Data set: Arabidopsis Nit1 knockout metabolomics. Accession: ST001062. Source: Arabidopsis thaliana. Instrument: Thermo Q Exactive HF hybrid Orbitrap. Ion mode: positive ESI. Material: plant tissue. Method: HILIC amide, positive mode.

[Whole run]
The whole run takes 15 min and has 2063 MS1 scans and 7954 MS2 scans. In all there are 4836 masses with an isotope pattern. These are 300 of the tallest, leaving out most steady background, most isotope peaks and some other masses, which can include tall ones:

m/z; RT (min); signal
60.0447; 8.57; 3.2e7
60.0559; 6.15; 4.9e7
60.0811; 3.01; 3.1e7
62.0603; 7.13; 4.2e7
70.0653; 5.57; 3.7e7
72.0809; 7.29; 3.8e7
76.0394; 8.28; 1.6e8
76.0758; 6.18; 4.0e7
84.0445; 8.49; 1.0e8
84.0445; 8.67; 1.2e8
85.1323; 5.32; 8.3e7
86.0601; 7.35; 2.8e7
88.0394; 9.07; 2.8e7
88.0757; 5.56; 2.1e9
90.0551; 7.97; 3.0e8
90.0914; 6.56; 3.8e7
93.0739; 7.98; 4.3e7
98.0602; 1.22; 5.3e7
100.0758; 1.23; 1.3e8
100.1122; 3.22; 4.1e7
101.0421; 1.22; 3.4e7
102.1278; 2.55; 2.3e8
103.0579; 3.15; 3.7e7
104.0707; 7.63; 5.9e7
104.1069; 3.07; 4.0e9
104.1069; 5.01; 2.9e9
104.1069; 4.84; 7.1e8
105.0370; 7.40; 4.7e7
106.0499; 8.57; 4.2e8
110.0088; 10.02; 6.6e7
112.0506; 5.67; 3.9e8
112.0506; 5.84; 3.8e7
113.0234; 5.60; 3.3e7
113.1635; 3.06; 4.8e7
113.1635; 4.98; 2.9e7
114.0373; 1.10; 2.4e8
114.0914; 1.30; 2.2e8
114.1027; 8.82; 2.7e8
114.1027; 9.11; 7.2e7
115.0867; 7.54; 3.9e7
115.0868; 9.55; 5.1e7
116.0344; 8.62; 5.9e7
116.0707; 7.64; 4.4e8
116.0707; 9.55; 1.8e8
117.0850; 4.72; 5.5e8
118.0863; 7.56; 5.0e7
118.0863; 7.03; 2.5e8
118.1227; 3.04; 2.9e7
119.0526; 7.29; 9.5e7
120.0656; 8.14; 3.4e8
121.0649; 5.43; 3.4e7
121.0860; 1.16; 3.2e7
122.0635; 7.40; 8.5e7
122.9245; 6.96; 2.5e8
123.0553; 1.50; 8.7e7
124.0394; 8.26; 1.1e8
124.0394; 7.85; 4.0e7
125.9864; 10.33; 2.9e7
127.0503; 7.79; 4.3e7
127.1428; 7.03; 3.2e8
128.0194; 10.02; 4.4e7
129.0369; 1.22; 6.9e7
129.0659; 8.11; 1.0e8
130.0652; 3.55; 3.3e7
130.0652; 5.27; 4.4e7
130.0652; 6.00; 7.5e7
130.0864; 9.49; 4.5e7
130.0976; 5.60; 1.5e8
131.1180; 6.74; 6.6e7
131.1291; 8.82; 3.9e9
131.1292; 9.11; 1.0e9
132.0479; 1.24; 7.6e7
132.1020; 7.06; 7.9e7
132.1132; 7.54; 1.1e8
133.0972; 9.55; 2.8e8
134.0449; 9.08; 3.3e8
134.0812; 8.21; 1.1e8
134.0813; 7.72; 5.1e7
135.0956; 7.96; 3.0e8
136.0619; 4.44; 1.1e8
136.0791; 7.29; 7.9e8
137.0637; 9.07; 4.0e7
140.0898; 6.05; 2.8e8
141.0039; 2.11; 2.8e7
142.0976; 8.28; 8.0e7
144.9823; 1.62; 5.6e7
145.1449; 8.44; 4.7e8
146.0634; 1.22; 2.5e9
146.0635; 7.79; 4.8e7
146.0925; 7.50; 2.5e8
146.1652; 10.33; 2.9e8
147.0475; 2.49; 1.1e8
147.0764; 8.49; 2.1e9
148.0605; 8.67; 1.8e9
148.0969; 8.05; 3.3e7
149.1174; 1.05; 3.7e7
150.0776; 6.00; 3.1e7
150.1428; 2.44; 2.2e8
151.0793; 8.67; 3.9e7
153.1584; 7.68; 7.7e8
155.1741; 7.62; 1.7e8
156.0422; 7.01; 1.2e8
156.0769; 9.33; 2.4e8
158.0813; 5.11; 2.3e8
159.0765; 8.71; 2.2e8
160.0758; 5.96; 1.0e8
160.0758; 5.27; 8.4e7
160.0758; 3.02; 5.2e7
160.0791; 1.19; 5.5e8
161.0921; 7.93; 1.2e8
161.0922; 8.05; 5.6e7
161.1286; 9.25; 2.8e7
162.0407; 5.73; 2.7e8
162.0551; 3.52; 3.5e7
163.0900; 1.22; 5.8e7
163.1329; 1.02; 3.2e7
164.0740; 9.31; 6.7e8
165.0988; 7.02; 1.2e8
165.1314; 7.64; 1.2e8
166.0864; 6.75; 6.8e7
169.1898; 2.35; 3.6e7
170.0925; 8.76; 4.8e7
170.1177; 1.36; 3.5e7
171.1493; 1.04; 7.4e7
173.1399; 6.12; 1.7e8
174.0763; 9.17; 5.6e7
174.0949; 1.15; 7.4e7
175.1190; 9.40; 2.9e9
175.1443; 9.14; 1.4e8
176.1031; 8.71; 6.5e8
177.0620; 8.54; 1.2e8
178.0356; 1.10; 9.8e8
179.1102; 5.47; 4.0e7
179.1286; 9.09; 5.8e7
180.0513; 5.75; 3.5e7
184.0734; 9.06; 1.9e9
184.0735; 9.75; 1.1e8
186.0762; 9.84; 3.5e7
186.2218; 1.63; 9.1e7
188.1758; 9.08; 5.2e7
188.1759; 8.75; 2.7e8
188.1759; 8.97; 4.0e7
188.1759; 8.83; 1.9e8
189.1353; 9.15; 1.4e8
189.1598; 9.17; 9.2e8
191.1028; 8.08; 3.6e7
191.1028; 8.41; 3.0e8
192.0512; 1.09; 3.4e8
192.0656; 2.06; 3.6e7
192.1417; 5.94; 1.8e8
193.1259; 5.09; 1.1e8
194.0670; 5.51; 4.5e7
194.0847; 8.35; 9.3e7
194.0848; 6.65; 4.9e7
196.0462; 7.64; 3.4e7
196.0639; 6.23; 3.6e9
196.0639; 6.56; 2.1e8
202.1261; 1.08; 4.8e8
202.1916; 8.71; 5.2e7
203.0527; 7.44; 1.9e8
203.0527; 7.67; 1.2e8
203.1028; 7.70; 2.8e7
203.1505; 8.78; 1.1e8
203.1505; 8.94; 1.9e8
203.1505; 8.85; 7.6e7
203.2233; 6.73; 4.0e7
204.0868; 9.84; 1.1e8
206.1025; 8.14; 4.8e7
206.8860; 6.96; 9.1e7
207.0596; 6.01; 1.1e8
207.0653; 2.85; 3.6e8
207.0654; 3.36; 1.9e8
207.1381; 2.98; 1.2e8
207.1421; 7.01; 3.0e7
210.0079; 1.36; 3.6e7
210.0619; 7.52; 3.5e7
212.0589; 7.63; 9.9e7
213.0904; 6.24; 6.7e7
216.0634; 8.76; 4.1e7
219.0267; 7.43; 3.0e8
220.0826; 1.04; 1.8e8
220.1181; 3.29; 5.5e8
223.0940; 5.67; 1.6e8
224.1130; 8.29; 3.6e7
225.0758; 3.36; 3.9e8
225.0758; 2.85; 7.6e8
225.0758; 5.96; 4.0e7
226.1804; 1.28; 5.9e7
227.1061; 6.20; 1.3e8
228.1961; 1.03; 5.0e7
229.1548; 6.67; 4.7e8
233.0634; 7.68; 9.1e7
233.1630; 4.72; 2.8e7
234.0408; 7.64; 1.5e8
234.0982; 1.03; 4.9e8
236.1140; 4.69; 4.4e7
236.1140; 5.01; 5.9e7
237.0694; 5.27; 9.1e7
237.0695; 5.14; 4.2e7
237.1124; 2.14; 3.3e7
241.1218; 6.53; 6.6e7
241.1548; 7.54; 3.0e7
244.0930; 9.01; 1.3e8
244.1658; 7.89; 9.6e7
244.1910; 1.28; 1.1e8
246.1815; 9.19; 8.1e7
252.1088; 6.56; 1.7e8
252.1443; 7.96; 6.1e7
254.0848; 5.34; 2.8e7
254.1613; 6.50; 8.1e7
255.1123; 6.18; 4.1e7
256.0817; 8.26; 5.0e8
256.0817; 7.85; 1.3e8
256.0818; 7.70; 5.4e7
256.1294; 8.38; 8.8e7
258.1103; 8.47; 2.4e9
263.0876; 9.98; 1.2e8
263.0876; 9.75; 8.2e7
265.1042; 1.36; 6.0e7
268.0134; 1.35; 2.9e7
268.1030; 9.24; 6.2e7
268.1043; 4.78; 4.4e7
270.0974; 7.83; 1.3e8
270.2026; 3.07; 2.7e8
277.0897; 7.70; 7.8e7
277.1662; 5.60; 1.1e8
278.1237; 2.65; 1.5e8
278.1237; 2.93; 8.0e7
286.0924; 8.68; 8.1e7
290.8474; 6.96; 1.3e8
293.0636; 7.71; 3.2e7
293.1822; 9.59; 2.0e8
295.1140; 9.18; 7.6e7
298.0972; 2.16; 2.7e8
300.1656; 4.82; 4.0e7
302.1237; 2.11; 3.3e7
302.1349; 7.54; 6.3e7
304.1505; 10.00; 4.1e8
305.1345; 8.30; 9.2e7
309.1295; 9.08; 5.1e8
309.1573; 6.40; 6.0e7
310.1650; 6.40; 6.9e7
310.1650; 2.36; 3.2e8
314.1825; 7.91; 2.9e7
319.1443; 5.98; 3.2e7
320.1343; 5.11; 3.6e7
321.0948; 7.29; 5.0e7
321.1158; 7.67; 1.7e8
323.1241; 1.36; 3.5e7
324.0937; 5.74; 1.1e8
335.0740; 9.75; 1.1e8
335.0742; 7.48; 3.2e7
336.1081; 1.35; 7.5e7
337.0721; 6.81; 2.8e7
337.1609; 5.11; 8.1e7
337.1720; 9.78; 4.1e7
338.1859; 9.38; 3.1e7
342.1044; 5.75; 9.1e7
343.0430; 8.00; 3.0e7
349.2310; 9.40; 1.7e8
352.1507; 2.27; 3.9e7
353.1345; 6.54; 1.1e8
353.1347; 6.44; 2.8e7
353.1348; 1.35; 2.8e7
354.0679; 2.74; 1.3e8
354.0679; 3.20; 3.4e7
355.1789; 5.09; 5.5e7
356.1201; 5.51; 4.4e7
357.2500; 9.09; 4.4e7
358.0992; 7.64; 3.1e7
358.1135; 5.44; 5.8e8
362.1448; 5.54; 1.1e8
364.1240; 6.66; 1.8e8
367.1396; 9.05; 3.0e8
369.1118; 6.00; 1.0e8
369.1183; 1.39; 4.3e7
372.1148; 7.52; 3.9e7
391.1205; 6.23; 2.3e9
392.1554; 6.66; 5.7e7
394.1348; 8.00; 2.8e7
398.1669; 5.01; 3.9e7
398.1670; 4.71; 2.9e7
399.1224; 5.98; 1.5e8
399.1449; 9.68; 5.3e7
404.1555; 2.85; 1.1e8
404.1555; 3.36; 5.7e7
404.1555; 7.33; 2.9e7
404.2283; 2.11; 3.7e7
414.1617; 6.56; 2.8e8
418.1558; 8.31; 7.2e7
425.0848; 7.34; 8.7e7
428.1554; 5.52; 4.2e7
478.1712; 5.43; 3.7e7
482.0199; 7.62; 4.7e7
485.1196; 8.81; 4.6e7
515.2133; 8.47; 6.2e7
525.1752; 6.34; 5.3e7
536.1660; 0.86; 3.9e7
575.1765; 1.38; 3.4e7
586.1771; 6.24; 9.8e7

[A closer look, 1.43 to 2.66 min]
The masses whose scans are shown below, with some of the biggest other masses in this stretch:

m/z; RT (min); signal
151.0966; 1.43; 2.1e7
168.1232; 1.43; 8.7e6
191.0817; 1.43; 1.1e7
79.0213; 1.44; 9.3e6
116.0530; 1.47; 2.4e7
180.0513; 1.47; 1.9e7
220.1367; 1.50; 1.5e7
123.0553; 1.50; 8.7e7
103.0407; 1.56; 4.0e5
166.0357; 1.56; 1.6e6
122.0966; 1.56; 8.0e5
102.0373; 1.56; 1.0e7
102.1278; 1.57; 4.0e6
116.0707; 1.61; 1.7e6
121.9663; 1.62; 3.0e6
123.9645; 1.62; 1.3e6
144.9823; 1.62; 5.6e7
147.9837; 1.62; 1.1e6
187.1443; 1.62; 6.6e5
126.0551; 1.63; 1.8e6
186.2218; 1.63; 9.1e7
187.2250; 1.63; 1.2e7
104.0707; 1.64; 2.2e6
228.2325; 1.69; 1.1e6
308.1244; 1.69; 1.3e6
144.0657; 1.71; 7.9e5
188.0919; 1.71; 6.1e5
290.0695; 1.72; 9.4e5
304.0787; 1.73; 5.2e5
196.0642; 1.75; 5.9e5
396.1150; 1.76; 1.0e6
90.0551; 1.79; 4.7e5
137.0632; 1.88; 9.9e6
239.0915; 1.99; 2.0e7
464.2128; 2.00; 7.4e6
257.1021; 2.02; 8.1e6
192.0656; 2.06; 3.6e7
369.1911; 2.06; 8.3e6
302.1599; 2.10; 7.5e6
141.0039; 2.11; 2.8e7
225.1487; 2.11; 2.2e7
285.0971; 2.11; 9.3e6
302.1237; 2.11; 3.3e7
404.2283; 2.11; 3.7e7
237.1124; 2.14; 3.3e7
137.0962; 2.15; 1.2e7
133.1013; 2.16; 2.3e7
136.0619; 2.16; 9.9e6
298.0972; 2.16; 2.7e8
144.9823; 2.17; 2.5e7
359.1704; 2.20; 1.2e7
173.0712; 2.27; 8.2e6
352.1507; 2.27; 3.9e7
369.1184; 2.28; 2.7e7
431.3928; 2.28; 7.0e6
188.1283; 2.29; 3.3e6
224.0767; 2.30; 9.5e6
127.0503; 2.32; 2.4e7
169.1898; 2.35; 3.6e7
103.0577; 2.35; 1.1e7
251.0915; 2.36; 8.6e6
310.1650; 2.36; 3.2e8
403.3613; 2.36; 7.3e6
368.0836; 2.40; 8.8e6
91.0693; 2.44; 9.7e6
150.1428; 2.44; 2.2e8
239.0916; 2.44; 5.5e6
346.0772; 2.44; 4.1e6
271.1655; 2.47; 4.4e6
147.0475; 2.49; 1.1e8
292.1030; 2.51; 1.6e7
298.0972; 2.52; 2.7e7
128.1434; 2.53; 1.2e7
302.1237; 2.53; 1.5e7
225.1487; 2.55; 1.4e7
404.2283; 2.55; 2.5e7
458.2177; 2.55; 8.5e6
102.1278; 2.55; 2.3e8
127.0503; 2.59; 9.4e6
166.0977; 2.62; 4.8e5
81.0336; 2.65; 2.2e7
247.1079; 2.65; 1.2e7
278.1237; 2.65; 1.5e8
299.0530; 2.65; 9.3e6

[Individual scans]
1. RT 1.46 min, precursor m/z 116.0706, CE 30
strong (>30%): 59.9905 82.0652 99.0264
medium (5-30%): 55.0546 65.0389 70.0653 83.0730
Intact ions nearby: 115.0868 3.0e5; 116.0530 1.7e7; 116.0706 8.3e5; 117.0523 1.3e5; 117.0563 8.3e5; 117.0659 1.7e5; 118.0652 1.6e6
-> Composition C5H10NO2+; not identified further. The spectrum may be mixed.

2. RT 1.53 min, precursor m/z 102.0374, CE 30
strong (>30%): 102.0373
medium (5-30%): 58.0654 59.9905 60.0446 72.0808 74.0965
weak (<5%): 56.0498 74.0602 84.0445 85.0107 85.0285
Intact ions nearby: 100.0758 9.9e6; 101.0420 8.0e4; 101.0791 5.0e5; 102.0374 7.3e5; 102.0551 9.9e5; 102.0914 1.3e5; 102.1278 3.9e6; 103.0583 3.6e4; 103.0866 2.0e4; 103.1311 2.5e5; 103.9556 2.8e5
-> Ion C4H8NS+, likely [M+H]+ of C4H7NS; structure open. The spectrum may be mixed.

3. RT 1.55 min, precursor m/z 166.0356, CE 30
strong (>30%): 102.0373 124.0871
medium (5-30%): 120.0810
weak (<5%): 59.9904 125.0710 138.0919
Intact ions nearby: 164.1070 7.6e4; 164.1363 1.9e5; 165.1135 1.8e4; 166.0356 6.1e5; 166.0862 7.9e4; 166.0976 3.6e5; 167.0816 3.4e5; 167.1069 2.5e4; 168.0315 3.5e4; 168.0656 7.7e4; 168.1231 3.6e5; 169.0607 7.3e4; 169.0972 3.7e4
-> Tentative composition C5H12NOS2+. Confidence 0.57.
Possible structures for C5H11NOS2 [M+H]+ (probability): 4-methylsulfinylbutanethioamide, CS(=O)CCCC(N)=S (0.19) | N-[3-[(R)-methylsulfinyl]propyl]methanethioamide, CS(=O)CCCNC=S (0.04) | CCCNC(=S)[S+](C)[O-] (in silico) (0.03) | none of these (0.74)
Assigned peaks: 102.0373 C4H8NS+ (loss of CH4OS)

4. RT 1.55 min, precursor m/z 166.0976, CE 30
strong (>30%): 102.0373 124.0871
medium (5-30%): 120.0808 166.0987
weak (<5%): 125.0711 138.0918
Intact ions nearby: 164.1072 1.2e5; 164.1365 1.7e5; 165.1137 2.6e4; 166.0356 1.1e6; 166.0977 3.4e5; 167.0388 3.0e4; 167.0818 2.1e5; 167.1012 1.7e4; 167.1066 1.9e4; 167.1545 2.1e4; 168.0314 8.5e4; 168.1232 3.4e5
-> Ion C8H12N3O+, likely [M+H]+ of C8H11N3O; structure open. Much of the strong signal is not assigned to this ion. The spectrum may be mixed.

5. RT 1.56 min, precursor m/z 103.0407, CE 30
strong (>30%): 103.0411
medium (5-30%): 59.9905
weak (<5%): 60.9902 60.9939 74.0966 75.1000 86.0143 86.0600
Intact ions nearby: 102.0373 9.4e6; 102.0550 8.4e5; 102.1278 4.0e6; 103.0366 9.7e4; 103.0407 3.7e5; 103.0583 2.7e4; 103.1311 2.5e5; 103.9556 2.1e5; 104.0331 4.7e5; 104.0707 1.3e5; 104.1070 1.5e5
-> Composition C4H8NS+; not identified further. The selected precursor is its M+1 isotope peak. The spectrum may be mixed.

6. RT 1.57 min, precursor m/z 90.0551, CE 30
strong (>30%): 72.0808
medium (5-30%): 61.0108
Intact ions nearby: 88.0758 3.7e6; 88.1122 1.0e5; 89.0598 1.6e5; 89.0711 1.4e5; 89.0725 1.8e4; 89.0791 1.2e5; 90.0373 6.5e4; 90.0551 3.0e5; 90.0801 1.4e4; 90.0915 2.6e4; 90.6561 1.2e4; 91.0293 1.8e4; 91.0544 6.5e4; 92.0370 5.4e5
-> Composition C3H8NO2+; not identified further. A better scan would help confirm this. Much of the strong signal is not assigned to this ion.

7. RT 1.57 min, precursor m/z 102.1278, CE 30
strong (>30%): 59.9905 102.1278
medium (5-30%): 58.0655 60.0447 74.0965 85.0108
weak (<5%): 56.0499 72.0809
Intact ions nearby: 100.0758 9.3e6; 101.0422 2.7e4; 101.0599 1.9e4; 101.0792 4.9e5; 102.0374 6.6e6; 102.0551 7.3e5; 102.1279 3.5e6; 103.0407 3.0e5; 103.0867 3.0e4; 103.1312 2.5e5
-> Composition C6H16N+; not identified further. The spectrum may be mixed.

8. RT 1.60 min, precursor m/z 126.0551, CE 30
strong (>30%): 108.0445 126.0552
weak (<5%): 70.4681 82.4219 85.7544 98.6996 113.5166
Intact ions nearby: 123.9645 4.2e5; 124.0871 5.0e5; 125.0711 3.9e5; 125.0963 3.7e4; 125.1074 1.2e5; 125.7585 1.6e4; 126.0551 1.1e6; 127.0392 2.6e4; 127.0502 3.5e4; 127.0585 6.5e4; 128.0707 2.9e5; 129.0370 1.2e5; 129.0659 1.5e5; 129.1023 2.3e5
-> Composition C6H8NO2+; not identified further. A better scan would help confirm this. Confidence 0.95.
Assigned peaks: 126.0552 C6H8NO2+ precursor | 108.0445 C6H6NO+ (loss of H2O)

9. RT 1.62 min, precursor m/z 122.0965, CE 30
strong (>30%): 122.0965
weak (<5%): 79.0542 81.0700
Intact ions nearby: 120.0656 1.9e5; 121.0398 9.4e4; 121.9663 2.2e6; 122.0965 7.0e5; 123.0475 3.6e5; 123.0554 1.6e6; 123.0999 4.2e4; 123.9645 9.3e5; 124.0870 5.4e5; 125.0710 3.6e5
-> Composition C8H12N+; not identified further. A better scan would help confirm this. Confidence 0.98. The spectrum may be mixed.
Assigned peaks: 122.0965 C8H12N+ precursor | 81.0700 C6H9+ (loss of C2H3N) | 79.0542 C6H7+ (loss of C2H5N)

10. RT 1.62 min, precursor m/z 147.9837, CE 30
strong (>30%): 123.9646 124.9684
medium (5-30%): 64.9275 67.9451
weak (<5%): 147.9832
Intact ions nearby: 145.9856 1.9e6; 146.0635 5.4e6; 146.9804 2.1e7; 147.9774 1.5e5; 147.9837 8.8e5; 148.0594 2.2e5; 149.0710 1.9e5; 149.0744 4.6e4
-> Likely inorganic or metal-containing ion. Confidence 0.80.

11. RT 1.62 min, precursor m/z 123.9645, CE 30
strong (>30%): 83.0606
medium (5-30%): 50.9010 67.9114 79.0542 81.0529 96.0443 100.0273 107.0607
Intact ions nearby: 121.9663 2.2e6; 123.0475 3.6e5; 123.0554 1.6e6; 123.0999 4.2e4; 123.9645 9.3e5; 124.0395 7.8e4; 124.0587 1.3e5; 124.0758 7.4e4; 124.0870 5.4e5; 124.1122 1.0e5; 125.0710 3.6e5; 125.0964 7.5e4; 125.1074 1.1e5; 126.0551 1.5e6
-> Unknown.

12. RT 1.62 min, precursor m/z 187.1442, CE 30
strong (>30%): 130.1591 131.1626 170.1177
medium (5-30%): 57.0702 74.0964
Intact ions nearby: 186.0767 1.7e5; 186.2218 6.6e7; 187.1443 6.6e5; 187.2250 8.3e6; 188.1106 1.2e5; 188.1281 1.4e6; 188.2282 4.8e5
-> Tentative composition C9H19N2O2+. The spectrum may be mixed.

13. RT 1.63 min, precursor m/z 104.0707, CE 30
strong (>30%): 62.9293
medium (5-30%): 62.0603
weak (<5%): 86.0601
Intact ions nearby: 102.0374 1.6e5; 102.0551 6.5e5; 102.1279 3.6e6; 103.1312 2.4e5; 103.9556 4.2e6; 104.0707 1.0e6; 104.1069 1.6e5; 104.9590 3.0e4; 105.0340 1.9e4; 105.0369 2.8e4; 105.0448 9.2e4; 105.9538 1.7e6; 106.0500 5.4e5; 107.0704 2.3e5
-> Composition C4H10NO2+; not identified further. This ion alone may not settle the call. Much of the strong signal is not assigned to this ion. The spectrum may be mixed.

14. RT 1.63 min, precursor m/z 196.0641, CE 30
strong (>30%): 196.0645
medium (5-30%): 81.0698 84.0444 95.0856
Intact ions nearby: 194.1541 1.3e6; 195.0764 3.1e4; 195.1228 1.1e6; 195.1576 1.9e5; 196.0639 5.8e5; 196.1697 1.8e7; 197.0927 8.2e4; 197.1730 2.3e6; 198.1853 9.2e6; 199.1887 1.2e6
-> Tentative composition C6H14NO4S+. A better scan would help confirm this. Confidence 0.87. The spectrum may be mixed.
Assigned peaks: 196.0645 C6H14NO4S+ precursor | 84.0444 C4H6NO+ | 81.0698 C6H9+

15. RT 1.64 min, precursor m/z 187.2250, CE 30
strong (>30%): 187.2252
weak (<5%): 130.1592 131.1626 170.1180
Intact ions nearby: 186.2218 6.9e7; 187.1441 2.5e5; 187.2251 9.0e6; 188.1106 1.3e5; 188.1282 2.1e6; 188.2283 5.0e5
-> Composition C12H28N+; not identified further. The selected precursor is its M+1 isotope peak.

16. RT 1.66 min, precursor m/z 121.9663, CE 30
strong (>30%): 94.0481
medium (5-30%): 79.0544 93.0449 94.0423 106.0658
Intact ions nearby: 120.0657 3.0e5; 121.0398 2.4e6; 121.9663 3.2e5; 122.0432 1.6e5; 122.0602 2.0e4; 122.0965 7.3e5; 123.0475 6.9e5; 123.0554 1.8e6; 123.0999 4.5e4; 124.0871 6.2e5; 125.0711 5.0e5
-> No confident match or formula. The spectrum may be mixed.

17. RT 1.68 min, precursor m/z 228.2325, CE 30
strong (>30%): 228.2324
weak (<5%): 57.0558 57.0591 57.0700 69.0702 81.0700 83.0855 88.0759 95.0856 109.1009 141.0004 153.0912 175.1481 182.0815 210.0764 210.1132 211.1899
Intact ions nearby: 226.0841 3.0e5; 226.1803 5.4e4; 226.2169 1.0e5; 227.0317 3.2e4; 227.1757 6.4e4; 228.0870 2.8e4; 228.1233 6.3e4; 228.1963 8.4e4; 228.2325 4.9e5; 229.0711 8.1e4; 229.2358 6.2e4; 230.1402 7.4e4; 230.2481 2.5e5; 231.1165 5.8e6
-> Tentative composition C14H30NO+.

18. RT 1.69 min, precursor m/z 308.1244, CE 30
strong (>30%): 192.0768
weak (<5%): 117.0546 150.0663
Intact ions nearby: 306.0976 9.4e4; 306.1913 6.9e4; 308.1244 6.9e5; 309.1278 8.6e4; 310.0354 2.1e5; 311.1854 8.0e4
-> Ion C14H18N3O5+, likely [M+H]+ of C14H17N3O5; structure open. Confidence 0.74.
Assigned peaks: 192.0768 C9H10N3O2+ (loss of C5H8O3)

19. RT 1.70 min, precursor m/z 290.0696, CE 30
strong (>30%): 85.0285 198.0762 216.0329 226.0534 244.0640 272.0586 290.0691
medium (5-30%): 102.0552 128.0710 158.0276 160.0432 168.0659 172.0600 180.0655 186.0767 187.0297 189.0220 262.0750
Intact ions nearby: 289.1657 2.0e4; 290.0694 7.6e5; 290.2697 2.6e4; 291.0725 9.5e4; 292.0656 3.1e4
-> Ion C11H16NO6S+, likely [M+H]+ of C11H15NO6S; structure open. Confidence 0.88.
Assigned peaks: 290.0691 C11H16NO6S+ precursor | 272.0586 C11H14NO5S+ (loss of H2O) | 262.0750 C10H16NO5S+ (loss of CO) | 244.0640 C10H14NO4S+ (loss of CH2O2) | 226.0534 C10H12NO3S+ (loss of CH2O2 + H2O) | 216.0329 C8H10NO4S+ (loss of C3H6O2) | 198.0762 C9H12NO4+ (loss of C2H4O2S) | 189.0220 C7H9O4S+ (loss of C4H7NO2) | 187.0297 C7H9NO3S+• | 186.0767 C8H12NO4+ (loss of C3H4O2S) | 180.0655 C9H10NO3+ (loss of C2H6O3S) | 172.0600 C7H10NO4+ (loss of C4H6O2S) | 168.0659 C8H10NO3+ (loss of C3H6O3S) | 160.0432 C6H10NO2S+ (loss of C5H6O4) | 158.0276 C6H8NO2S+ (loss of C5H8O4) | 128.0710 C6H10NO2+ (loss of C5H6O4S) | 102.0552 C4H8NO2+ (loss of C7H8O4S) | 85.0285 C4H5O2+

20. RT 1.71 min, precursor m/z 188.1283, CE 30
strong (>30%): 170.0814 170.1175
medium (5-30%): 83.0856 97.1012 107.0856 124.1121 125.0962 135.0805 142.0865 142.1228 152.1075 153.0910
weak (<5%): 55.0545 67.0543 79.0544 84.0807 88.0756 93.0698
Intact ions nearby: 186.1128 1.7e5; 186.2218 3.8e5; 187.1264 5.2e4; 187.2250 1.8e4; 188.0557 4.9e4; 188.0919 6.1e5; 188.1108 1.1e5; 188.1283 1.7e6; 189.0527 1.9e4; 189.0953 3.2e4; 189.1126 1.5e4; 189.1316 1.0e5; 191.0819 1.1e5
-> Ion C9H18NO3+, likely [M+H]+ of C9H17NO3; structure open. Confidence 0.93. Class: Fatty Acyls.
Possible structures for C9H17NO3 [M+H]+ (probability): 9-amino-9-oxononanoic acid, NC(=O)CCCCCCCC(=O)O (0.34) | 8-amino-7-oxononanoic acid, CC(N)C(=O)CCCCCC(=O)O (0.07) | 8-amino-2-methyl-8-oxooctanoic acid, CC(CCCCCC(N)=O)C(=O)O (0.05) | none of these (0.54)
Assigned peaks: 170.1175 C9H16NO2+ (loss of H2O) | 153.0910 C9H13O2+ (loss of H2O + NH3) | 152.1075 C9H14NO+ (loss of 2 H2O) | 142.1228 C8H16NO+ (loss of CH2O2) | 142.0865 C7H12NO2+ (loss of C2H6O) | 135.0805 C9H11O+ (loss of 2 H2O + NH3) | 125.0962 C8H13O+ (loss of CH5NO2) | 124.1121 C8H14N+ (loss of CH2O2 + H2O) | 107.0856 C8H11+ | 97.1012 C7H13+ (loss of C2H5NO3) | 83.0856 C6H11+ (loss of C3H7NO3) | 79.0544 C6H7+

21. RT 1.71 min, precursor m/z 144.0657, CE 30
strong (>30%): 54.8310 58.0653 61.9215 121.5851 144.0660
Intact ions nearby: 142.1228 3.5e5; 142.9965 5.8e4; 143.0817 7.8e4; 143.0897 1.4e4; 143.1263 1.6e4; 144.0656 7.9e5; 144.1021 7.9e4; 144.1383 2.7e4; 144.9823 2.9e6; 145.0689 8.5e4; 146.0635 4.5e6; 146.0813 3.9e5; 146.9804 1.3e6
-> Composition C6H10NO3+; not identified further. A better scan would help confirm this. Much of the strong signal is not assigned to this ion.

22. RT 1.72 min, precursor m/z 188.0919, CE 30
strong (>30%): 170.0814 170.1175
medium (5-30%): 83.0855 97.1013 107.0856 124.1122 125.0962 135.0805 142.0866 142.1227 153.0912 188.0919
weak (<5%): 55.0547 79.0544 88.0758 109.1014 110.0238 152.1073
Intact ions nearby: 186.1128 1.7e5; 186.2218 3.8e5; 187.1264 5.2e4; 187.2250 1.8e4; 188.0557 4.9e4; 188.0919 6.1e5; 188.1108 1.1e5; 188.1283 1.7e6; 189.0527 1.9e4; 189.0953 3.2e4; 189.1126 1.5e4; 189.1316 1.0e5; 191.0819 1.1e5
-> [M+H]+ of C8H13NO4; best candidate, uncertain: 4-morpholin-4-yl-4-oxobutanoic acid, O=C(O)CCC(=O)N1CCOCC1. The spectrum may be mixed.

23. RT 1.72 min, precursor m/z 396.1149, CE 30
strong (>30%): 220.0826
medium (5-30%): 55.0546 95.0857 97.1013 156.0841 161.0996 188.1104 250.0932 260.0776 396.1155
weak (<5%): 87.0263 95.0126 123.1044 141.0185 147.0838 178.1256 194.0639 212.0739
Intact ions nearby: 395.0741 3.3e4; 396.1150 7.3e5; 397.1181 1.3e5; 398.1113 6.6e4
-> Candidate ion formulas, none certain: C15H26NO7S2+ 0.17. Losses from the precursor: C6H8O6 to 220.0826. By mass alone: 97.1013 C7H13+, 95.0857 C7H11+, 55.0546 C4H7+.

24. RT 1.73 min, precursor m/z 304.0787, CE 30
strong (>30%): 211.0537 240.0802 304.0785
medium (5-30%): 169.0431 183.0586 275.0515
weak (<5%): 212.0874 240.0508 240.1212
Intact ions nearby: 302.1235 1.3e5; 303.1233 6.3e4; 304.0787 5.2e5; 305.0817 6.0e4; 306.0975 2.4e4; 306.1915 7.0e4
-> Candidate ion formulas, none certain: C11H18N3O3S2+ 0.64. If right, neutral C11H17N3O3S2, [M+H]+. Assuming C11H18N3O3S2+: fragments: 275.0515 C10H15N2O3S2+, 240.0802 C10H14N3O2S+, 211.0537 C9H11N2O2S+, 183.0586 C8H11N2OS+, 169.0431 C7H9N2OS+.

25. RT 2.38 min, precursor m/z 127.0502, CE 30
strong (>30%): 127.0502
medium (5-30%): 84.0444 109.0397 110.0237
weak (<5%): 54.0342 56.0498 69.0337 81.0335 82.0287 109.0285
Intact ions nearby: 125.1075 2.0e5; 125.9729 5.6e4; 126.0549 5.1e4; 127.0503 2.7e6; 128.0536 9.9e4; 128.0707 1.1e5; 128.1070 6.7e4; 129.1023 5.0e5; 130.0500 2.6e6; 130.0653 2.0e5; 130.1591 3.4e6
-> [M+H]+, C5H6N2O2, Cc1cnc(O)nc1O, Thymine [level 2].
Assigned peaks: 127.0502 C5H7N2O2+ precursor | 110.0237 C5H4NO2+ (loss of NH3) | 109.0397 C5H5N2O+ (loss of H2O) | 84.0444 C4H6NO+ (loss of HNCO) | 82.0287 C4H4NO+ (loss of CH3NO) | 56.0498 C3H6N+ (loss of C2HNO2) | 54.0342 C3H4N+ (loss of C2H3NO2)

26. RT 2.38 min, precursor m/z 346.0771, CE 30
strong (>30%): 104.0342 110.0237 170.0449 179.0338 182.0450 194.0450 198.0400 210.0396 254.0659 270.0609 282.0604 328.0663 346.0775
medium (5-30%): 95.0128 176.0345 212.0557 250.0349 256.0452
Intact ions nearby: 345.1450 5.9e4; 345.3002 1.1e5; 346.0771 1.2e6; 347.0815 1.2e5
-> Composition C13H16NO10+; not identified further. Confidence 0.99.
Assigned peaks: 346.0775 C13H16NO10+ precursor | 328.0663 C13H14NO9+ (loss of H2O) | 282.0604 C12H12NO7+ (loss of CH2O2 + H2O) | 270.0609 C11H12NO7+ (loss of C2H4O3) | 256.0452 C10H10NO7+ (loss of C3H6O3) | 254.0659 C11H12NO6+ (loss of C2H4O4) | 250.0349 C11H8NO6+ | 212.0557 C9H10NO5+ (loss of C4H6O5) | 210.0396 C9H8NO5+ (loss of C4H8O5) | 198.0400 C8H8NO5+ (loss of C5H8O5) | 194.0450 C9H8NO4+ (loss of C4H8O6) | 182.0450 C8H8NO4+ (loss of C5H8O6) | 179.0338 C9H7O4+ (loss of C4H9NO6) | 176.0345 C9H6NO3+ (loss of C4H10O7) | 170.0449 C7H8NO4+ (loss of C6H8O6) | 110.0237 C5H4NO2+ | 104.0342 C3H6NO3+ | 95.0128 C5H3O2+

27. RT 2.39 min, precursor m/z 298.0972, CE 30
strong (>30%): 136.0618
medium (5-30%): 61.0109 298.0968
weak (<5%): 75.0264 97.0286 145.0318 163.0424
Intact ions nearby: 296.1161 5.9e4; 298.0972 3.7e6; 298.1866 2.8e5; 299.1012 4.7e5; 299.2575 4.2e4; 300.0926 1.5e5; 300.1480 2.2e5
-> 5'-methylthioadenosine, C11H15N5O3S, [M+H]+, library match (level 2). SMILES CSCC1OC(n2cnc3c(N)ncnc32)C(O)C1O.
Assigned peaks: 298.0968 C11H16N5O3S+ precursor | 163.0424 C6H11O3S+ (loss of C5H5N5) | 145.0318 C6H9O2S+ (loss of C5H7N5O) | 136.0618 C5H6N5+ protonated adenine | 97.0286 C5H5O2+ | 75.0264 C3H7S+ | 61.0109 C2H5S+

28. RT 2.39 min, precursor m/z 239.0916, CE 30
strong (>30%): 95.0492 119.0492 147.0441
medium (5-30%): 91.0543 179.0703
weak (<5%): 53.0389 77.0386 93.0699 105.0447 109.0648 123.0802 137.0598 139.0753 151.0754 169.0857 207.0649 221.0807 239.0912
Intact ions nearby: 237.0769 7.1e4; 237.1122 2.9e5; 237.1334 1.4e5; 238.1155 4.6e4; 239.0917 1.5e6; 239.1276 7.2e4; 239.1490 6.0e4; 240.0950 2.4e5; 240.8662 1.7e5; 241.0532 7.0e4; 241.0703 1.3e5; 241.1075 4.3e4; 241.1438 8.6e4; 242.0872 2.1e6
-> Composition C12H15O5+; not identified further. Confidence 1.00.
Assigned peaks: 239.0912 C12H15O5+ precursor | 179.0703 C10H11O3+ (loss of C2H4O2) | 151.0754 C9H11O2+ (loss of C3H4O3) | 147.0441 C9H7O2+ (loss of C3H8O3) | 137.0598 C8H9O2+ (loss of C4H6O3) | 119.0492 C8H7O+ (loss of C4H8O4) | 95.0492 C6H7O+ (loss of C6H8O4) | 91.0543 C7H7+ (loss of C5H8O5)

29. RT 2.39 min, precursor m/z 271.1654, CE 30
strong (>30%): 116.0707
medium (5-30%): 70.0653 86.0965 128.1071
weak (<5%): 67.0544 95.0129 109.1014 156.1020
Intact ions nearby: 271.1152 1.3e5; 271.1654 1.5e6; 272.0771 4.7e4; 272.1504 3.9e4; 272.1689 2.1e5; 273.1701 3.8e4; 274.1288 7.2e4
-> Ion C13H23N2O4+, likely [M+H]+ of C13H22N2O4; structure open. Confidence 1.00. Class: Carboxylic acids and derivatives.
Possible structures for C13H22N2O4 [M+H]+ (probability): CC(=O)NC(CC(C)C)C(=O)N1CCCC1C(=O)O (0.10) | CCC(C)C(NC(C)=O)C(=O)N1CCCC1C(=O)O (in silico) (0.07) | none of these (0.83)
Assigned peaks: 156.1020 C8H14NO2+ (loss of C5H9NO2) | 128.1071 C7H14NO+ (loss of C6H9NO3) | 116.0707 C5H10NO2+ (loss of C8H13NO2) | 86.0965 C5H12N+ (loss of C8H11NO4) | 70.0653 C4H8N+

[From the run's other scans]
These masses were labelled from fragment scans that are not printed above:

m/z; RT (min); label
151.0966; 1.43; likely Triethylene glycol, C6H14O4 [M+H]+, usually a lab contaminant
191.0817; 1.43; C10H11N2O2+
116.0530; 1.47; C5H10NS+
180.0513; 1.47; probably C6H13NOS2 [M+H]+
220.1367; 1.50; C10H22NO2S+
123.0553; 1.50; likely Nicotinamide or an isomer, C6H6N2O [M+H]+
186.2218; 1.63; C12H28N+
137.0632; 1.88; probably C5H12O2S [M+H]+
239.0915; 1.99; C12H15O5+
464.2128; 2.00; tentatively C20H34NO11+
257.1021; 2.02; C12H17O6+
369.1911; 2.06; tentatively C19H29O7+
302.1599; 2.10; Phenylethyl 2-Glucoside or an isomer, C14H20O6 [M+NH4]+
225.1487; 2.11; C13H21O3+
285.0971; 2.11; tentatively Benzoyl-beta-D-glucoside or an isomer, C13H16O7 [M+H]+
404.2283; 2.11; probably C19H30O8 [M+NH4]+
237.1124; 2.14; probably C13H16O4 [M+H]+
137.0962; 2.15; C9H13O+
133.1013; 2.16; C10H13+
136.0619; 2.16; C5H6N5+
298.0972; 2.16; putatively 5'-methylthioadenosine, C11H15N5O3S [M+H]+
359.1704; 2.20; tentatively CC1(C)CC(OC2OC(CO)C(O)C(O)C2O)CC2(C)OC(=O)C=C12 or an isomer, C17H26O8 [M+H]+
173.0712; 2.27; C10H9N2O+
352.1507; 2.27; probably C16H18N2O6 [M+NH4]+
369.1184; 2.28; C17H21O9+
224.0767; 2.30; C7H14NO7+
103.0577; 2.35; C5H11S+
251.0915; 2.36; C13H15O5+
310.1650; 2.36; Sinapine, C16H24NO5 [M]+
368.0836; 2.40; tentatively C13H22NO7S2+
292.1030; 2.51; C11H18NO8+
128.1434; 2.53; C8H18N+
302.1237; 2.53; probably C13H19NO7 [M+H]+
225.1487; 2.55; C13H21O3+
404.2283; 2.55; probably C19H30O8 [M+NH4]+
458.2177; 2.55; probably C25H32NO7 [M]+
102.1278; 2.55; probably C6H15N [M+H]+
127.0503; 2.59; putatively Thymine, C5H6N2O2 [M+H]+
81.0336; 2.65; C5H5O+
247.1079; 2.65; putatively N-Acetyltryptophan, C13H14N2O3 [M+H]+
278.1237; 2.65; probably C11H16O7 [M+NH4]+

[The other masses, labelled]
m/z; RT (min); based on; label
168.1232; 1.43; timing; probably [M+NH4]+ of the molecule that gives 151.0966 (likely Triethylene glycol), usually a lab contaminant
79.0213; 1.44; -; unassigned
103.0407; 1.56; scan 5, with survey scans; probably an isotope peak of 102.0373
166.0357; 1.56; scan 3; tentatively C5H12NOS2+
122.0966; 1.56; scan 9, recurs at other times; probably C8H12N+ (the spectrum may be mixed) (perhaps background, or a peak's tail)
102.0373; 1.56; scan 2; probably C4H7NS [M+H]+ (the spectrum may be mixed)
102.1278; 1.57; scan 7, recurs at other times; probably C6H16N+ (the spectrum may be mixed) (perhaps background, or a peak's tail)
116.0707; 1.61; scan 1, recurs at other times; probably C5H10NO2+ (the spectrum may be mixed) (perhaps background, or a peak's tail)
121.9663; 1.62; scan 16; unassigned
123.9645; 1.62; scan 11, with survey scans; probably an isotope peak of 121.9663
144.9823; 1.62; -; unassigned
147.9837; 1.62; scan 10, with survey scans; probably an isotope peak of 144.9823
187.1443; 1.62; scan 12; tentatively C9H19N2O2+ (the spectrum may be mixed)
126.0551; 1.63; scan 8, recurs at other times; probably C6H8NO2+ (perhaps background, or a peak's tail)
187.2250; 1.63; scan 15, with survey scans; probably an isotope peak of 186.2218
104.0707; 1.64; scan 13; probably C4H10NO2+ (the spectrum may be mixed)
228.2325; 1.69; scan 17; tentatively C14H30NO+
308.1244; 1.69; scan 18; probably C14H17N3O5 [M+H]+
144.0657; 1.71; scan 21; probably C6H10NO3+ (the spectrum may be mixed)
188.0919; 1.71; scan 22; tentatively 4-morpholin-4-yl-4-oxobutanoic acid, C8H13NO4 [M+H]+ (the spectrum may be mixed)
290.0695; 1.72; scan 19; probably C11H15NO6S [M+H]+
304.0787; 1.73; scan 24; unassigned
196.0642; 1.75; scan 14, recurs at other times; tentatively C6H14NO4S+ (the spectrum may be mixed) (perhaps background, or a peak's tail)
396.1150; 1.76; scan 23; unassigned
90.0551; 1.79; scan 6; probably C3H8NO2+ (the spectrum may be mixed)
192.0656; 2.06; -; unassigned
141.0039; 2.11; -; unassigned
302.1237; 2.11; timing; probably [M+NH4]+ of the molecule that gives 285.0971 (tentatively Benzoyl-beta-D-glucoside or an isomer)
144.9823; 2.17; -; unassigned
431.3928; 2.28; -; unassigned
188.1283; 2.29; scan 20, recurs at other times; probably C9H17NO3 [M+H]+ (perhaps background, or a peak's tail)
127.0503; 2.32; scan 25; putatively Thymine, C5H6N2O2 [M+H]+
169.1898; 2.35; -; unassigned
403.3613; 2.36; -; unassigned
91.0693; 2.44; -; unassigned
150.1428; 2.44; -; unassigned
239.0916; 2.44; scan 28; C12H15O5+
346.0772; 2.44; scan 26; C13H16NO10+
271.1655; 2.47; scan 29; probably C13H22N2O4 [M+H]+
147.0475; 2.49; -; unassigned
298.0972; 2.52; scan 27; putatively 5'-methylthioadenosine, C11H15N5O3S [M+H]+
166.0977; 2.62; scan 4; probably C8H11N3O [M+H]+ (the spectrum may be mixed)
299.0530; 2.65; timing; probably [M+K]+ of the molecule that gives 278.1237 (C11H16O7)

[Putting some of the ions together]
- At 1.43 min, 2 masses probably come from one molecule, likely Triethylene glycol (C6H14O4), usually a lab contaminant: 151.0966 [M+H]+ and 168.1232 [M+NH4]+.
- At 2.11 min, 2 masses probably come from one molecule, tentatively Benzoyl-beta-D-glucoside or an isomer (C13H16O7): 285.0971 [M+H]+ and 302.1237 [M+NH4]+.
- At 2.65 min, 2 masses probably come from one molecule, C11H16O7: 278.1237 [M+NH4]+ and 299.0530 [M+K]+.